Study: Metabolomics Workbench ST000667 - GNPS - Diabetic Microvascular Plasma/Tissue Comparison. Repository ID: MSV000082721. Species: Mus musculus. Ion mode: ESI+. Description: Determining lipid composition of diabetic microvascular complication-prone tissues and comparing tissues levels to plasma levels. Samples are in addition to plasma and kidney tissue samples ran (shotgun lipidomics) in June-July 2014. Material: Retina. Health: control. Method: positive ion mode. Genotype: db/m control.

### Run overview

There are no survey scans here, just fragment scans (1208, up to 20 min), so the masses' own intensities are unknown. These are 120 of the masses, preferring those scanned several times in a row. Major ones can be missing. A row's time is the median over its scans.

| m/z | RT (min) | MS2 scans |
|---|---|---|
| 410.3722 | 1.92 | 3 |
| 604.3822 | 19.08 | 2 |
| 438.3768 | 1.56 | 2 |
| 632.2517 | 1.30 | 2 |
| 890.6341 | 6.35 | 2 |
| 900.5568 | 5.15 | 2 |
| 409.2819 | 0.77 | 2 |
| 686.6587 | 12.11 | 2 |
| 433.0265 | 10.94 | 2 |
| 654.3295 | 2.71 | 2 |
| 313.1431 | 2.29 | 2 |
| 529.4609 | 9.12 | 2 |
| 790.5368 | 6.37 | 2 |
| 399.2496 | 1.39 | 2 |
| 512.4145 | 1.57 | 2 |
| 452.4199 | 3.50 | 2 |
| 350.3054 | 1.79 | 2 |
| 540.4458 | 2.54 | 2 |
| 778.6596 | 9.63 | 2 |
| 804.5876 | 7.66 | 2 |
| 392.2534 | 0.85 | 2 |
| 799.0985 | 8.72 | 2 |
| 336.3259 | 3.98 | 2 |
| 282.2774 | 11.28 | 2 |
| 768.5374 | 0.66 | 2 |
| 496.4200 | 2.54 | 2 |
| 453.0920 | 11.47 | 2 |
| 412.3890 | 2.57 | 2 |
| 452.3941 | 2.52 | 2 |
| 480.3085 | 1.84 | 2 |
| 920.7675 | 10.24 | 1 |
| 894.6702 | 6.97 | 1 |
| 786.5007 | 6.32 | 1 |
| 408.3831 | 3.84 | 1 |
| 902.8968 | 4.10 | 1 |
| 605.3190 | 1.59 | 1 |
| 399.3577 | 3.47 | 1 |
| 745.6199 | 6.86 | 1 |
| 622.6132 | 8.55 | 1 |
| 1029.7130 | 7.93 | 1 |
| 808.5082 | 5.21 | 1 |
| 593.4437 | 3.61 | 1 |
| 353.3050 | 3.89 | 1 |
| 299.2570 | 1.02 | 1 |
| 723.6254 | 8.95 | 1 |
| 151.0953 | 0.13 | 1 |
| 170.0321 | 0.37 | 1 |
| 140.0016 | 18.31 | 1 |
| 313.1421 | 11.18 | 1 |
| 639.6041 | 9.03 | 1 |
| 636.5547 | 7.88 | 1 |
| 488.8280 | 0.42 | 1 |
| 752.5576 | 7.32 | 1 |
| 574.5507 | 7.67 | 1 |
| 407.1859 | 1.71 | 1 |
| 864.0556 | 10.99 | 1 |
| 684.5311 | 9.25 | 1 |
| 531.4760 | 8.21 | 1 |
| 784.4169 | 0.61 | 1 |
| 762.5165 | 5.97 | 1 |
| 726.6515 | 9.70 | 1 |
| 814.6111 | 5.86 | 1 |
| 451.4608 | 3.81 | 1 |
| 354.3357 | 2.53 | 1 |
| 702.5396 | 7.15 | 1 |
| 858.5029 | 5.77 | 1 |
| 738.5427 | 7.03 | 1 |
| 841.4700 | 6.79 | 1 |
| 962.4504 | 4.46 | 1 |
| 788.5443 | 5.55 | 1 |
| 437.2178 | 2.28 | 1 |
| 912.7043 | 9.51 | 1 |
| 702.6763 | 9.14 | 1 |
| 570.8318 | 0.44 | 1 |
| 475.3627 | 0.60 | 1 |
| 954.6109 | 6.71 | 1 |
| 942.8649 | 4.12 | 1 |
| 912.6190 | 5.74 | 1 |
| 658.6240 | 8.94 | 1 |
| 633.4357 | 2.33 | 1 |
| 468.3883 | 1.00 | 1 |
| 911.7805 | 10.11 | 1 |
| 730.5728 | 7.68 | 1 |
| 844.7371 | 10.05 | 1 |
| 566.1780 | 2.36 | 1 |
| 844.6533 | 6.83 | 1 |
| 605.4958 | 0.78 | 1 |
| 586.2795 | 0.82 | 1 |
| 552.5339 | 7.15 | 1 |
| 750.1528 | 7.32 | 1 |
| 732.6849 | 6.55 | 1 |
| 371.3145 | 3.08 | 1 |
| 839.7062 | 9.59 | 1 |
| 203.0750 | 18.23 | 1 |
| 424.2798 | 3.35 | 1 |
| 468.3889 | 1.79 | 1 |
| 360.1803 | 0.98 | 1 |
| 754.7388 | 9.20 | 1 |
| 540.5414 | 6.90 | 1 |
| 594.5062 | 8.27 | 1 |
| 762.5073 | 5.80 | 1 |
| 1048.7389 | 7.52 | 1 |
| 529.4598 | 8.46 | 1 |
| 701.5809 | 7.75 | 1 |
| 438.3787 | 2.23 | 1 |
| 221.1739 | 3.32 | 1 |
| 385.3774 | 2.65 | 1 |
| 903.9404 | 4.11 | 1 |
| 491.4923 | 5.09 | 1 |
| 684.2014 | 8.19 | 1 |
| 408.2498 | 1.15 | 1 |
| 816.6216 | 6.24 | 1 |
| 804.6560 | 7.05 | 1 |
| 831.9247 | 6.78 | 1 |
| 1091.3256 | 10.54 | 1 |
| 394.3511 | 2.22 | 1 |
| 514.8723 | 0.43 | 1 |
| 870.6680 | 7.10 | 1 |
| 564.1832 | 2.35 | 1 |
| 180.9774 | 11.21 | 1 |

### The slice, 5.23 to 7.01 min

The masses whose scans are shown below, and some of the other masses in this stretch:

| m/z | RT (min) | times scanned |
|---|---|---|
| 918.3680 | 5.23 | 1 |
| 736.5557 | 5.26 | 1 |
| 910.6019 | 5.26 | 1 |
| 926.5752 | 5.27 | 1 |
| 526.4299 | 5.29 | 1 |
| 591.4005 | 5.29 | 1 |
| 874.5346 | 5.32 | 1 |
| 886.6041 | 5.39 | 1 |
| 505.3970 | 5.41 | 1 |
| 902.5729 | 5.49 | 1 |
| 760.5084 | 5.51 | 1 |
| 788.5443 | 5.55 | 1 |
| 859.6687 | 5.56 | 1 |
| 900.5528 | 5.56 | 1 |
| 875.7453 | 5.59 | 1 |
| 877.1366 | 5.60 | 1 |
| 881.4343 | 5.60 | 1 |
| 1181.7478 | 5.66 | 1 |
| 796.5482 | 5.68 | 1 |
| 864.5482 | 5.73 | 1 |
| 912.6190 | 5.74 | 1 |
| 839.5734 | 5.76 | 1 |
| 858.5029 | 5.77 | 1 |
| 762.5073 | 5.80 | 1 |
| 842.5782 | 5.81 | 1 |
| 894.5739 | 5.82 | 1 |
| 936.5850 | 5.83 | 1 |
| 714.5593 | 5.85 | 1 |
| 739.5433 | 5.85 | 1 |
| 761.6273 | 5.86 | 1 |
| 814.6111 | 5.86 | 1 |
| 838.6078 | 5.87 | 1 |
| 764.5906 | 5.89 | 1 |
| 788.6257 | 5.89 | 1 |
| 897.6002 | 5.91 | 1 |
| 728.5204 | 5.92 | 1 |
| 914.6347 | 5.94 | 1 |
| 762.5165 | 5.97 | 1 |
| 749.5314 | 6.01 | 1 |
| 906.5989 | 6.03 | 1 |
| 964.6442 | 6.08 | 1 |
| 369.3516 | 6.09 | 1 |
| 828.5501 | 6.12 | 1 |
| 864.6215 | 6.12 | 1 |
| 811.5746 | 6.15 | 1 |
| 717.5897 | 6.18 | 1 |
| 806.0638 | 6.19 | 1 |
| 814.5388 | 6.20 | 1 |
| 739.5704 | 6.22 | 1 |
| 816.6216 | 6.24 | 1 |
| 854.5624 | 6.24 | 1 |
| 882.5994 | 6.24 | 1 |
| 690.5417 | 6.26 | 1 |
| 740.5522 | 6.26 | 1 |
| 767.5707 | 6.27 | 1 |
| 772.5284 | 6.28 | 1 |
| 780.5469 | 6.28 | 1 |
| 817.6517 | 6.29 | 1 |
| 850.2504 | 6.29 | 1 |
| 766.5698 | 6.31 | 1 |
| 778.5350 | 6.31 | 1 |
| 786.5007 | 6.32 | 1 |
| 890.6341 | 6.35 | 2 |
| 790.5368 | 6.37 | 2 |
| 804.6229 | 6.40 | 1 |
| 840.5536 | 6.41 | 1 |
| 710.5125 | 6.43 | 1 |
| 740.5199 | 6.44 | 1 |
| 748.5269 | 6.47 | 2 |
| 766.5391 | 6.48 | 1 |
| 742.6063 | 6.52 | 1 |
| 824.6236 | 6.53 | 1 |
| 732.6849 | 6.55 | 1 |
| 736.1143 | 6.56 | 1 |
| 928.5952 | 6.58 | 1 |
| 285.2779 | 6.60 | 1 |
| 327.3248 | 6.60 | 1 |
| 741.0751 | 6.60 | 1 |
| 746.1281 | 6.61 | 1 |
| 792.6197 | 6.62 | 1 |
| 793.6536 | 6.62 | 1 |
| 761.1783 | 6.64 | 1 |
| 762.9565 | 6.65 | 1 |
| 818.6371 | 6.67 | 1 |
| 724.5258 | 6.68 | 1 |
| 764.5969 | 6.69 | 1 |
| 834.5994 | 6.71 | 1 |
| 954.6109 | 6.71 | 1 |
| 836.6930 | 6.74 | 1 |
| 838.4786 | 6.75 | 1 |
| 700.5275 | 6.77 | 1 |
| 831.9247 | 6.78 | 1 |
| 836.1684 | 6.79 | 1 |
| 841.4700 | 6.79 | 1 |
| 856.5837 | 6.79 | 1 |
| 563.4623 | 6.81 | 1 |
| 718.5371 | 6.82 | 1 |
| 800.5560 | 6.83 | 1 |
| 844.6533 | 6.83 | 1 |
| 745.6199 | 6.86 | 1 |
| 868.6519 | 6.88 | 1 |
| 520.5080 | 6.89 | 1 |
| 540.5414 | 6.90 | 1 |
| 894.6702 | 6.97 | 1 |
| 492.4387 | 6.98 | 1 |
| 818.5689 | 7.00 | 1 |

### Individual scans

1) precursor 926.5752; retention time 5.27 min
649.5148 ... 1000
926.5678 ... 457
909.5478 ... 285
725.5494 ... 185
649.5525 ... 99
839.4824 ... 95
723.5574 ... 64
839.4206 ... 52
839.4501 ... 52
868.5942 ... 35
[M+NH4]+ of PI 40:7, C49H81O13P (rule-based lipid annotation). Only the total of carbons and double bonds is known.
Fragment ions:
  725.5494 C42H78O7P+
  909.5478 C49H82O13P+ (loss of NH3)
  926.5678 C49H85NO13P+ (precursor)

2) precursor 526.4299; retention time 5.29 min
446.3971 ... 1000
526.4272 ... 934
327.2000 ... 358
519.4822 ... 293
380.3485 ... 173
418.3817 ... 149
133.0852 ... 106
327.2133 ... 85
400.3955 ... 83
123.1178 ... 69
Ion formula probably C27H60NO8+. The call may need more than this one scan. (p = 0.73).
Candidates for C27H56O8 [M+NH4]+, with the chance of each:
  CCCCCCCCCCCCCOCCOCCOCCOCCOCCOCCOCCO 11%
  CC(C)CCCCCCCCCCOCCOCCOCCOCCOCCOCCOCCO 9%
  none of these 80%
Fragment ions:
  327.2000 C14H31O8+ (loss of C13H29N)
  526.4272 C27H60NO8+ (precursor)

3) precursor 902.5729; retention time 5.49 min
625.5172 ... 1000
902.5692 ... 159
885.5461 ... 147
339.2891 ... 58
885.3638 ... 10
C47H85NO13P+; most likely C47H81O13P as [M+NH4]+. No structure assigned. (p = 1.00). Likely class: Glycerophospholipids.
Fragment ions:
  339.2891 C21H39O3+
  885.5461 C47H82O13P+ (loss of NH3)
  902.5692 C47H85NO13P+ (precursor)

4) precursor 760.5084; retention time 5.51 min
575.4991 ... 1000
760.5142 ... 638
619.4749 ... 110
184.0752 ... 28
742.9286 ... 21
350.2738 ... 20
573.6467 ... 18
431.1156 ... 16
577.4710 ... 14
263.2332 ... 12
Fragments are those of a phosphatidylserine. Mass fits PS 34:2, C40H74NO10P, as [M+H]+. Only the total of carbons and double bonds is known.

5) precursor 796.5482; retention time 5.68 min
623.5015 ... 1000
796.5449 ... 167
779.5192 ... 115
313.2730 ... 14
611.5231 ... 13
Ion formula probably C44H79NO9P+. This ion alone may not settle the call. (p = 0.73).
Fragment ions:
  779.5192 C44H76O9P+ (loss of NH3)
  796.5449 C44H79NO9P+ (precursor)

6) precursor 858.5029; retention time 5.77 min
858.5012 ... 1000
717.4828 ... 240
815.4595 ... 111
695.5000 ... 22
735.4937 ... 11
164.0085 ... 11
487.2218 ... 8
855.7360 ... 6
Ion formula probably C49H74NNaO8P+.

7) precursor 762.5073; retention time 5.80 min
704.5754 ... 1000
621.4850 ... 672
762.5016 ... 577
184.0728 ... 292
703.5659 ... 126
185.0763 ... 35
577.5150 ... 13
The ion is C43H73NO8P+.

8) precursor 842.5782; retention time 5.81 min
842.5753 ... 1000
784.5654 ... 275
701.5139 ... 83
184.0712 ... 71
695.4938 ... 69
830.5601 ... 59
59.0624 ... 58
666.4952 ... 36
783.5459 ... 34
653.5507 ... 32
Ion formula probably C50H76N5O6+. This ion alone may not settle the call. (p = 0.53).
Fragment ions:
  184.0712 C7H10N3O3+
  695.4938 C49H63N2O+
  783.5459 C48H71N4O5+ (loss of C2H5NO)
  784.5654 C49H74N3O5+ (loss of CH2N2O)
  842.5753 C50H76N5O6+ (precursor)

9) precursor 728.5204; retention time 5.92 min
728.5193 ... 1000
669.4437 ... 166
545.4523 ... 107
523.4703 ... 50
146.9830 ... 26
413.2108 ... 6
C38H76NNaO8P+; most likely C38H76NO8P as [M+Na]+. No structure assigned. (p = 0.75). Likely class: Glycerophospholipids.
Fragment ions:
  545.4523 C33H62NaO4+ (loss of C5H14NO4P)
  669.4437 C35H67NaO8P+ (loss of C3H9N)
  728.5193 C38H76NNaO8P+ (precursor)

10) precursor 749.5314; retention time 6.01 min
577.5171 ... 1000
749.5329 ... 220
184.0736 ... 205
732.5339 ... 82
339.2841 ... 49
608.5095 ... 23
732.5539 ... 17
C40H78O10P+; most likely C40H77O10P as [M+H]+. No structure assigned. (p = 0.95). Likely class: Glycerophospholipids.
Fragment ions:
  577.5171 C37H69O4+ (loss of C3H9O6P)
  749.5329 C40H78O10P+ (precursor)

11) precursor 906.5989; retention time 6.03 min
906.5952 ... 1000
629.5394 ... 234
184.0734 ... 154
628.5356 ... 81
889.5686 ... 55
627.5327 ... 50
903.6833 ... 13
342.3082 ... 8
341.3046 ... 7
Ion formula probably C47H87NO13P+. What was isolated is the M+2 isotope of that ion. (p = 0.73)

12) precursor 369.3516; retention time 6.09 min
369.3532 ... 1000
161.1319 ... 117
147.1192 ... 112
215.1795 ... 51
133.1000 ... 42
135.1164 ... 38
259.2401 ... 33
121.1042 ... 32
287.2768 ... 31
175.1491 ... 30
Tentatively Cholesterol, CC(C)CCCC(C)C1CCC2C3CC=C4CC(O)CCC4(C)C3CCC12C or a related isomer (C27H46O, [M+H-H2O]+). (p = 0.59). Likely class: Steroids and steroid derivatives.
Candidates for C27H46O [M+H-H2O]+, with the chance of each:
  Cholesterol, CC(C)CCCC(C)C1CCC2C3CC=C4CC(O)CCC4(C)C3CCC12C 29%
  none of these 71%
Fragment ions:
  135.1164 C10H15+
  161.1319 C12H17+
  175.1491 C13H19+ (loss of C14H26)
  215.1795 C16H23+ (loss of C11H22)
  369.3532 C27H45+ (precursor)

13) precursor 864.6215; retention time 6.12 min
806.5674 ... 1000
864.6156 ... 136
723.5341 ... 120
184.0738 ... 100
Ion formula probably C46H88NO13+. What was isolated is the M+2 isotope of that ion.

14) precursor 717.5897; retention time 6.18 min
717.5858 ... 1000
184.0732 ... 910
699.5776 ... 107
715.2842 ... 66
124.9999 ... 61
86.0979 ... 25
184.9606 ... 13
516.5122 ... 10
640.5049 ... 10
[M+H]+ of SM 35:1;O2, C40H81N2O6P (rule-based lipid annotation).
Fragment ions:
  124.9999 C2H6O4P+
  184.0732 C5H15NO4P+
  699.5776 C40H80N2O5P+ (loss of H2O)
  717.5858 C40H82N2O6P+ (precursor)

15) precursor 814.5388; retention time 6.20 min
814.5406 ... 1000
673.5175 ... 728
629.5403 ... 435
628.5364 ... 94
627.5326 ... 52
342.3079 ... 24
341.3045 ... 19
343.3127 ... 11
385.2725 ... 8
PE 42:9, C47H76NO8P, [M+H]+; phosphatidylethanolamine by its class-specific fragments. Only the total of carbons and double bonds is known.
Fragment ions:
  627.5326 C41H71O4+ (loss of C6H6NO4P)
  673.5175 C45H69O4+ (loss of C2H8NO4P)
  814.5406 C47H77NO8P+ (precursor)

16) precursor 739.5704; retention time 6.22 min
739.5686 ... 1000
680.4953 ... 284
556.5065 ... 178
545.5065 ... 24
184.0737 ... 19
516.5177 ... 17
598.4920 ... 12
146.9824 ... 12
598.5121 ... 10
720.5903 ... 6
Comes out with scan 14, and the two masses fit one molecule, C40H81N2O6P, as [M+H]+ there and [M+Na]+ here. The ion is then C40H81N2NaO6P+.
Fragment ions:
  146.9824 C2H5NaO4P+
  680.4953 C37H72NNaO6P+ (loss of C3H9N)
  739.5686 C40H81N2NaO6P+ (precursor)

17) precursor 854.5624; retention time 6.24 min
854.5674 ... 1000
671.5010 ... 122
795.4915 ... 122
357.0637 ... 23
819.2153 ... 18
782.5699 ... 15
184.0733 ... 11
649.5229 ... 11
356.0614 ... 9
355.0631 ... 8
C48H82NNaO8P+; most likely C48H82NO8P as [M+Na]+. No structure assigned. (p = 0.86). Likely class: Glycerophospholipids.
Fragment ions:
  795.4915 C45H73NaO8P+ (loss of C3H9N)
  854.5674 C48H82NNaO8P+ (precursor)

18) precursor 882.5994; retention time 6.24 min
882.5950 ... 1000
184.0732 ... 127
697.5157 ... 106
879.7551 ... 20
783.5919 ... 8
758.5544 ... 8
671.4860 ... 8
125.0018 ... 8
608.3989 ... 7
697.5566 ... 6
Level 3: PC 44:10 | C52H84NO8P | [M+H]+.
Fragment ions:
  184.0732 C5H15NO4P+
  783.5919 C52H79O5+
  882.5950 C52H85NO8P+ (precursor)

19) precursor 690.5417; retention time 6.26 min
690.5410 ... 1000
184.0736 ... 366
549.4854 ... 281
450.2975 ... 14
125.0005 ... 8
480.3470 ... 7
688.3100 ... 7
[M+H]+ of PC O-30:1, C38H76NO7P (rule-based lipid annotation).
Fragment ions:
  184.0736 C5H15NO4P+
  549.4854 C35H65O4+
  690.5410 C38H77NO7P+ (precursor)

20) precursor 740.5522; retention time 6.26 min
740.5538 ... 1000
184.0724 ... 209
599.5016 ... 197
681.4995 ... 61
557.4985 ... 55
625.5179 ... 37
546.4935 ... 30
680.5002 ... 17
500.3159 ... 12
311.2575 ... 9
The ion is C42H79NO7P+. (p = 0.91).
Fragment ions:
  184.0724 C5H15NO4P+
  311.2575 C19H35O3+
  500.3159 C26H47NO6P+
  599.5016 C39H67O4+
  680.5002 C39H71NO6P+ (loss of C3H8O)
  740.5538 C42H79NO7P+ (precursor)

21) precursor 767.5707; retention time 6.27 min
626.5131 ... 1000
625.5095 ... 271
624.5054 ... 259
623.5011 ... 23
Ion formula probably C44H81NO7P+. What was isolated is the M+1 isotope of that ion. (p = 0.64)

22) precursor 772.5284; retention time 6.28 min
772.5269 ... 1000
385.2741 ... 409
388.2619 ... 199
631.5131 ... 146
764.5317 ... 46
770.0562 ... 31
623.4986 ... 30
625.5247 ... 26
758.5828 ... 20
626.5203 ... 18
A weak lead: PE O-40:9, C45H74NO7P, [M+H]+. (p = 0.69).
Fragment ions:
  385.2741 C25H37O3+
  772.5269 C45H75NO7P+ (precursor)

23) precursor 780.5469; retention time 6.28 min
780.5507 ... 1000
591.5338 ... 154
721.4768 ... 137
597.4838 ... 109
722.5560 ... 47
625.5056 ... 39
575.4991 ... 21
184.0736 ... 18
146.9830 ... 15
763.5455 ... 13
A weak lead: PC 34:2, C42H80NO8P, [M+Na]+. A better scan would help confirm this. (p = 0.55).
Fragment ions:
  575.4991 C35H68NaO4+
  721.4768 C39H71NaO8P+ (loss of C3H9N)
  780.5507 C42H80NNaO8P+ (precursor)

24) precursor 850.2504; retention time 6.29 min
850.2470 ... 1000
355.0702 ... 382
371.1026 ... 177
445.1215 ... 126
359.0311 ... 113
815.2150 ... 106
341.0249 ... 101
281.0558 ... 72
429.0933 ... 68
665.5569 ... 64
Likely siloxane background ion. (p = 0.95)

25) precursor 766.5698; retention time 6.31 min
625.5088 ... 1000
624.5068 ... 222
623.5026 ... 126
Ion formula probably C44H81NO7P+. (p = 0.82) Likely class: Glycerophospholipids.

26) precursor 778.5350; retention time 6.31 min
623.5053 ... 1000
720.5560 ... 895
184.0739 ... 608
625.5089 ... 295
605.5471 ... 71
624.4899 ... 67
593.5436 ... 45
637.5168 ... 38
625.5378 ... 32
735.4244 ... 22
[M+H]+ of PC 36:6, C44H76NO8P (rule-based lipid annotation).
Fragment ions:
  184.0739 C5H15NO4P+
  605.5471 C39H73O4+ (loss of C5H4NO4P)
  623.5053 C41H67O4+ (loss of C3H10NO4P)

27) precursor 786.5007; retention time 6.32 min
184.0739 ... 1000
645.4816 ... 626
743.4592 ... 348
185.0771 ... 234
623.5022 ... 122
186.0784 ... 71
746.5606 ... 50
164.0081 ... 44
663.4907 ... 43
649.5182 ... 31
Ion formula probably C43H74NNaO8P+. (p = 0.83). Likely class: Glycerophospholipids.
Fragment ions:
  164.0081 C2H8NNaO4P+
  663.4907 C41H69NaO3P+ (loss of C2H5NO5)
  743.4592 C41H69NaO8P+ (loss of C2H5N)

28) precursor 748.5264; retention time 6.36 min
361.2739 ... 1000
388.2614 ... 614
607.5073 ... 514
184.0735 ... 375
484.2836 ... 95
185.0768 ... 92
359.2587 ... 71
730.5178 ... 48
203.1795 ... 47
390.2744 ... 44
The ion is C43H75NO7P+. (p = 1.00). Likely class: Glycerophospholipids.
Fragment ions:
  184.0735 C5H15NO4P+
  203.1795 C15H23+
  359.2587 C23H35O3+
  361.2739 C23H37O3+
  390.2744 C20H41NO4P+
  484.2836 C25H43NO6P+
  607.5073 C41H67O3+ (loss of C2H8NO4P)
  730.5178 C43H73NO6P+ (loss of H2O)

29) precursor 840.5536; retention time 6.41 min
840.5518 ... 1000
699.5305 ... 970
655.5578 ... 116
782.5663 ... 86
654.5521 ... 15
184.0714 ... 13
Fragments are those of a phosphatidylethanolamine. Mass fits PE 44:10, C49H78NO8P, as [M+H]+. Only the total of carbons and double bonds is known.

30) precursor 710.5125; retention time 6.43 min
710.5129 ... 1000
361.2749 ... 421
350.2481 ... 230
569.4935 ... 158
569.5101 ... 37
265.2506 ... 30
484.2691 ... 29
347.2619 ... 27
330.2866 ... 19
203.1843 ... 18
Ion formula probably C40H73NO7P+.
Fragment ions:
  350.2481 C24H32NO+
  361.2749 C23H37O3+
  569.4935 C38H65O3+ (loss of C2H8NO4P)
  710.5129 C40H73NO7P+ (precursor)

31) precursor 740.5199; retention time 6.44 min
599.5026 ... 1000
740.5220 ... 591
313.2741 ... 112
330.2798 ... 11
The ion is C41H75NO8P+. (p = 1.00). Likely class: Glycerophospholipids.
Fragment ions:
  313.2741 C19H37O3+
  599.5026 C39H67O4+ (loss of C2H8NO4P)
  740.5220 C41H75NO8P+ (precursor)

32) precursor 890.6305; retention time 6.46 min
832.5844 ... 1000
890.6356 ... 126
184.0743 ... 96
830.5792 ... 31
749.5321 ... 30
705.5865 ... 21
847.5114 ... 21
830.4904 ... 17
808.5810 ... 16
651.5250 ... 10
Ion formula probably C48H90NO11S+. What was isolated is the M+2 isotope of that ion.

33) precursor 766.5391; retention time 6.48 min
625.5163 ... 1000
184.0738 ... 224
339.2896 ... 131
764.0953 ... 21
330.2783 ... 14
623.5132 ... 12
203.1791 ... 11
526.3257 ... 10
The ion is C43H77NO8P+.

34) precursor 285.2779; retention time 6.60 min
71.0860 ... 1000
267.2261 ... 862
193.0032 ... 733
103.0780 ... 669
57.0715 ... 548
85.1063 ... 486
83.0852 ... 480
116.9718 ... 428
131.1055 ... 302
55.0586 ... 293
Low-mass fragments fit 83.0852 C6H11+, 71.0860 C5H11+. No confident formula. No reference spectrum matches.

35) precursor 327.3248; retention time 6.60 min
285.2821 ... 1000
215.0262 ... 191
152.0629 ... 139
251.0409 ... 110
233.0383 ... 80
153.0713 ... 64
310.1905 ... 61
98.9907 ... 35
The ion is C21H43O2+. A better scan would help confirm this.

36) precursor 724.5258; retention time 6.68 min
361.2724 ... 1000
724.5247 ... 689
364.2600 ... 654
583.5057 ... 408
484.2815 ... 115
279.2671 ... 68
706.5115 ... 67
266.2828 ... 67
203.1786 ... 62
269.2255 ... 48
A weak lead: PE O-36:5, C41H74NO7P, [M+H]+. (p = 0.59).
Fragment ions:
  203.1786 C15H23+
  266.2828 C18H36N+
  269.2255 C20H29+
  279.2671 C19H35O+
  361.2724 C23H37O3+
  364.2600 C18H39NO4P+
  484.2815 C25H43NO6P+
  583.5057 C39H67O3+ (loss of C2H8NO4P)
  724.5247 C41H75NO7P+ (precursor)

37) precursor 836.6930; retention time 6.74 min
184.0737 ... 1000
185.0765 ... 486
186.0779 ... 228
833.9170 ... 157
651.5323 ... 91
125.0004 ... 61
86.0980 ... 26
C46H96N2O8P+; most likely C46H95N2O8P as [M+H]+. No structure assigned. What was isolated is the M+1 isotope of that ion. (p = 0.73)

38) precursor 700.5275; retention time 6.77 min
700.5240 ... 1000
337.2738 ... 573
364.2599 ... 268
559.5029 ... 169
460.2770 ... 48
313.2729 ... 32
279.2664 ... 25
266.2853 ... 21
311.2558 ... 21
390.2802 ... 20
A weak lead: PE O-34:3, C39H74NO7P, [M+H]+. (p = 0.58).
Fragment ions:
  279.2664 C19H35O+
  313.2729 C19H37O3+
  337.2738 C21H37O3+
  364.2599 C18H39NO4P+
  700.5240 C39H75NO7P+ (precursor)

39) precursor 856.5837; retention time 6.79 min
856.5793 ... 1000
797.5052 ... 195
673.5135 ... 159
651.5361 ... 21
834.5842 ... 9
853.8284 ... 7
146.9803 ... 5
C48H84NNaO8P+; most likely C48H84NO8P as [M+Na]+. No structure assigned. (p = 0.88). Likely class: Glycerophospholipids.
Fragment ions:
  651.5361 C43H71O4+
  797.5052 C45H75NaO8P+ (loss of C3H9N)
  856.5793 C48H84NNaO8P+ (precursor)

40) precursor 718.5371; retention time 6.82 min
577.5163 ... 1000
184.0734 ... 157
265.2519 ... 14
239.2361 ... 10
Ion formula probably C39H77NO8P+. (p = 0.81). Likely class: Glycerophospholipids.
Fragment ions:
  184.0734 C5H15NO4P+
  577.5163 C37H69O4+ (loss of C2H8NO4P)

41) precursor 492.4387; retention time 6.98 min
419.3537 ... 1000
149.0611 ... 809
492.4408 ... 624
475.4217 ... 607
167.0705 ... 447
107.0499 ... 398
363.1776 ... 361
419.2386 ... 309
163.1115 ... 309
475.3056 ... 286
The ion is C31H58NO3+. A better scan would help confirm this.

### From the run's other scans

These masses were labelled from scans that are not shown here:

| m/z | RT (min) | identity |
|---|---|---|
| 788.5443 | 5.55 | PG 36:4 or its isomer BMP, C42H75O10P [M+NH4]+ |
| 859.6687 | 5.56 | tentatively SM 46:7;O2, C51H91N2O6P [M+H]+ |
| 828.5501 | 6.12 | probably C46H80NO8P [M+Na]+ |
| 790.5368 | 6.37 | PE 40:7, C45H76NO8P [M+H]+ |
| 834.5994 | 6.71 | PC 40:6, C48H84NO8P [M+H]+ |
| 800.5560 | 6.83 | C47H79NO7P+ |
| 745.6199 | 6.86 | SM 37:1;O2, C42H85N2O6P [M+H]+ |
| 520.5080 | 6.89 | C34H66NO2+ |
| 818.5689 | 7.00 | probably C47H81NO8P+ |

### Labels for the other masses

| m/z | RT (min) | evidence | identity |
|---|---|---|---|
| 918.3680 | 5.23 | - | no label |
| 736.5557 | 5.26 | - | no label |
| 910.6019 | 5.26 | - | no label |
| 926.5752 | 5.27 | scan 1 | PI 40:7, C49H81O13P [M+NH4]+ |
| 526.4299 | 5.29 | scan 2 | tentatively C27H60NO8+ |
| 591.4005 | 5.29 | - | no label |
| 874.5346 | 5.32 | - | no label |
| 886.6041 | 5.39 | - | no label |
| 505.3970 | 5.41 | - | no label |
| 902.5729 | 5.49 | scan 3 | probably C47H81O13P [M+NH4]+ |
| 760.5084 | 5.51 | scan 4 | PS 34:2, C40H74NO10P [M+H]+ |
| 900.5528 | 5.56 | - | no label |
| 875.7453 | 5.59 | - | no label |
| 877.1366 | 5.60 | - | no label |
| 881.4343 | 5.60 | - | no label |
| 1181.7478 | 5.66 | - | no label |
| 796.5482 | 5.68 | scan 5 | tentatively C44H79NO9P+ |
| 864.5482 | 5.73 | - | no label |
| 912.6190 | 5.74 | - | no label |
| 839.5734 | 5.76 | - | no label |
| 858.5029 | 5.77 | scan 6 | tentatively C49H74NNaO8P+ |
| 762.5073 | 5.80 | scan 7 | probably C43H73NO8P+ |
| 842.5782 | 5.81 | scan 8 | tentatively C50H76N5O6+ |
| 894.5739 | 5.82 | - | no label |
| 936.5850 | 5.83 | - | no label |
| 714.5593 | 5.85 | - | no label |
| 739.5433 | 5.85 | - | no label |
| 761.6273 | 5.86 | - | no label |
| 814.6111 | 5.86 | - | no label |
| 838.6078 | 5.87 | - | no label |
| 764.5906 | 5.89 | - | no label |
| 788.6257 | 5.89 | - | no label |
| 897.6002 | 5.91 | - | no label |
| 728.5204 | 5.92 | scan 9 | probably C38H76NO8P [M+Na]+ |
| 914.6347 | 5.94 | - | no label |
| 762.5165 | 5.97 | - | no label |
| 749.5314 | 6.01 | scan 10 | probably C40H77O10P [M+H]+ |
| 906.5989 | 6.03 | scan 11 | perhaps an isotope peak of C47H87NO13P+ |
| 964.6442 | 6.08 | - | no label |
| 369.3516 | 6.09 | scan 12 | tentatively Cholesterol or an isomer, C27H46O [M+H-H2O]+ |
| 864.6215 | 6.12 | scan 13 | perhaps an isotope peak of C46H88NO13+ |
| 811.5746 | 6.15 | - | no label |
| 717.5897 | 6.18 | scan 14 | SM 35:1;O2, C40H81N2O6P [M+H]+ |
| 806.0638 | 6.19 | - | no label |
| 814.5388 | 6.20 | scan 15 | PE 42:9, C47H76NO8P [M+H]+ |
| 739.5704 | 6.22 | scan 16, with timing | probably [M+Na]+ of the molecule that gives 717.5897 (SM 35:1;O2) |
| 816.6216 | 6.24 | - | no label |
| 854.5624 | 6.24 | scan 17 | probably C48H82NO8P [M+Na]+ |
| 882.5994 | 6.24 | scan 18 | PC 44:10, C52H84NO8P [M+H]+ |
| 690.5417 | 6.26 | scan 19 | PC O-30:1, C38H76NO7P [M+H]+ |
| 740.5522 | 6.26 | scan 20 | C42H79NO7P+ |
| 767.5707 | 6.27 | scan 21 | perhaps an isotope peak of C44H81NO7P+ |
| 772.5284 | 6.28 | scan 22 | tentatively PE O-40:9, C45H74NO7P [M+H]+ |
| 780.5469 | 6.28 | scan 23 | tentatively PC 34:2, C42H80NO8P [M+Na]+ |
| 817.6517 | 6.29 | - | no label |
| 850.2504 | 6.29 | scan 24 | probably a siloxane background ion |
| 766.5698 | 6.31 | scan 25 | tentatively C44H81NO7P+ |
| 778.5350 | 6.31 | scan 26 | PC 36:6, C44H76NO8P [M+H]+ |
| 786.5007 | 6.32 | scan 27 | tentatively C43H74NNaO8P+ |
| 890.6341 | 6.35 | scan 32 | perhaps an isotope peak of C48H90NO11S+ |
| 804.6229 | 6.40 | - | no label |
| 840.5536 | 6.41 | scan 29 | PE 44:10, C49H78NO8P [M+H]+ |
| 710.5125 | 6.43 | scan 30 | tentatively C40H73NO7P+ |
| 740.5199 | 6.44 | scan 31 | C41H75NO8P+ |
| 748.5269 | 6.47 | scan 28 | C43H75NO7P+ |
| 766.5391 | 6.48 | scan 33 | probably C43H77NO8P+ |
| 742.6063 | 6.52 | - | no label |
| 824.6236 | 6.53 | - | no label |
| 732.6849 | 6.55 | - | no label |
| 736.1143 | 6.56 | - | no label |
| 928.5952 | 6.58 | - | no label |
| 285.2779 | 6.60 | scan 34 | no label |
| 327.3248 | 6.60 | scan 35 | probably C21H43O2+ |
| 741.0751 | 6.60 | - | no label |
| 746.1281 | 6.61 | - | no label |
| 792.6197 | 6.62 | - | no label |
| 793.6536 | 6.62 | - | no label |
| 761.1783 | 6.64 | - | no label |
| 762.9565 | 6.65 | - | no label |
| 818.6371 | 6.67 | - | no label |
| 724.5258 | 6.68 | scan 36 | tentatively PE O-36:5, C41H74NO7P [M+H]+ |
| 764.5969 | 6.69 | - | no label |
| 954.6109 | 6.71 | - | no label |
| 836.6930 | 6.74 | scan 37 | perhaps an isotope peak of C46H96N2O8P+ |
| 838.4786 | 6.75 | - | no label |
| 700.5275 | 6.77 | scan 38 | tentatively PE O-34:3, C39H74NO7P [M+H]+ |
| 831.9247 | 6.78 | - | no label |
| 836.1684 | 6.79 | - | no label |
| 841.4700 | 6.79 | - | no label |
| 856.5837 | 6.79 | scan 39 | probably C48H84NO8P [M+Na]+ |
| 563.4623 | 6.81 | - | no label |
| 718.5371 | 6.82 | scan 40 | tentatively C39H77NO8P+ |
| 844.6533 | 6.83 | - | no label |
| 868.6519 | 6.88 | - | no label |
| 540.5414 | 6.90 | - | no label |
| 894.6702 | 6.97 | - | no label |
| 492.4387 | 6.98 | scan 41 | probably C31H58NO3+ |

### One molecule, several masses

- At 6.18 min, 2 masses probably come from one molecule, SM 35:1;O2 (C40H81N2O6P): 717.5897 [M+H]+ and 739.5704 [M+Na]+.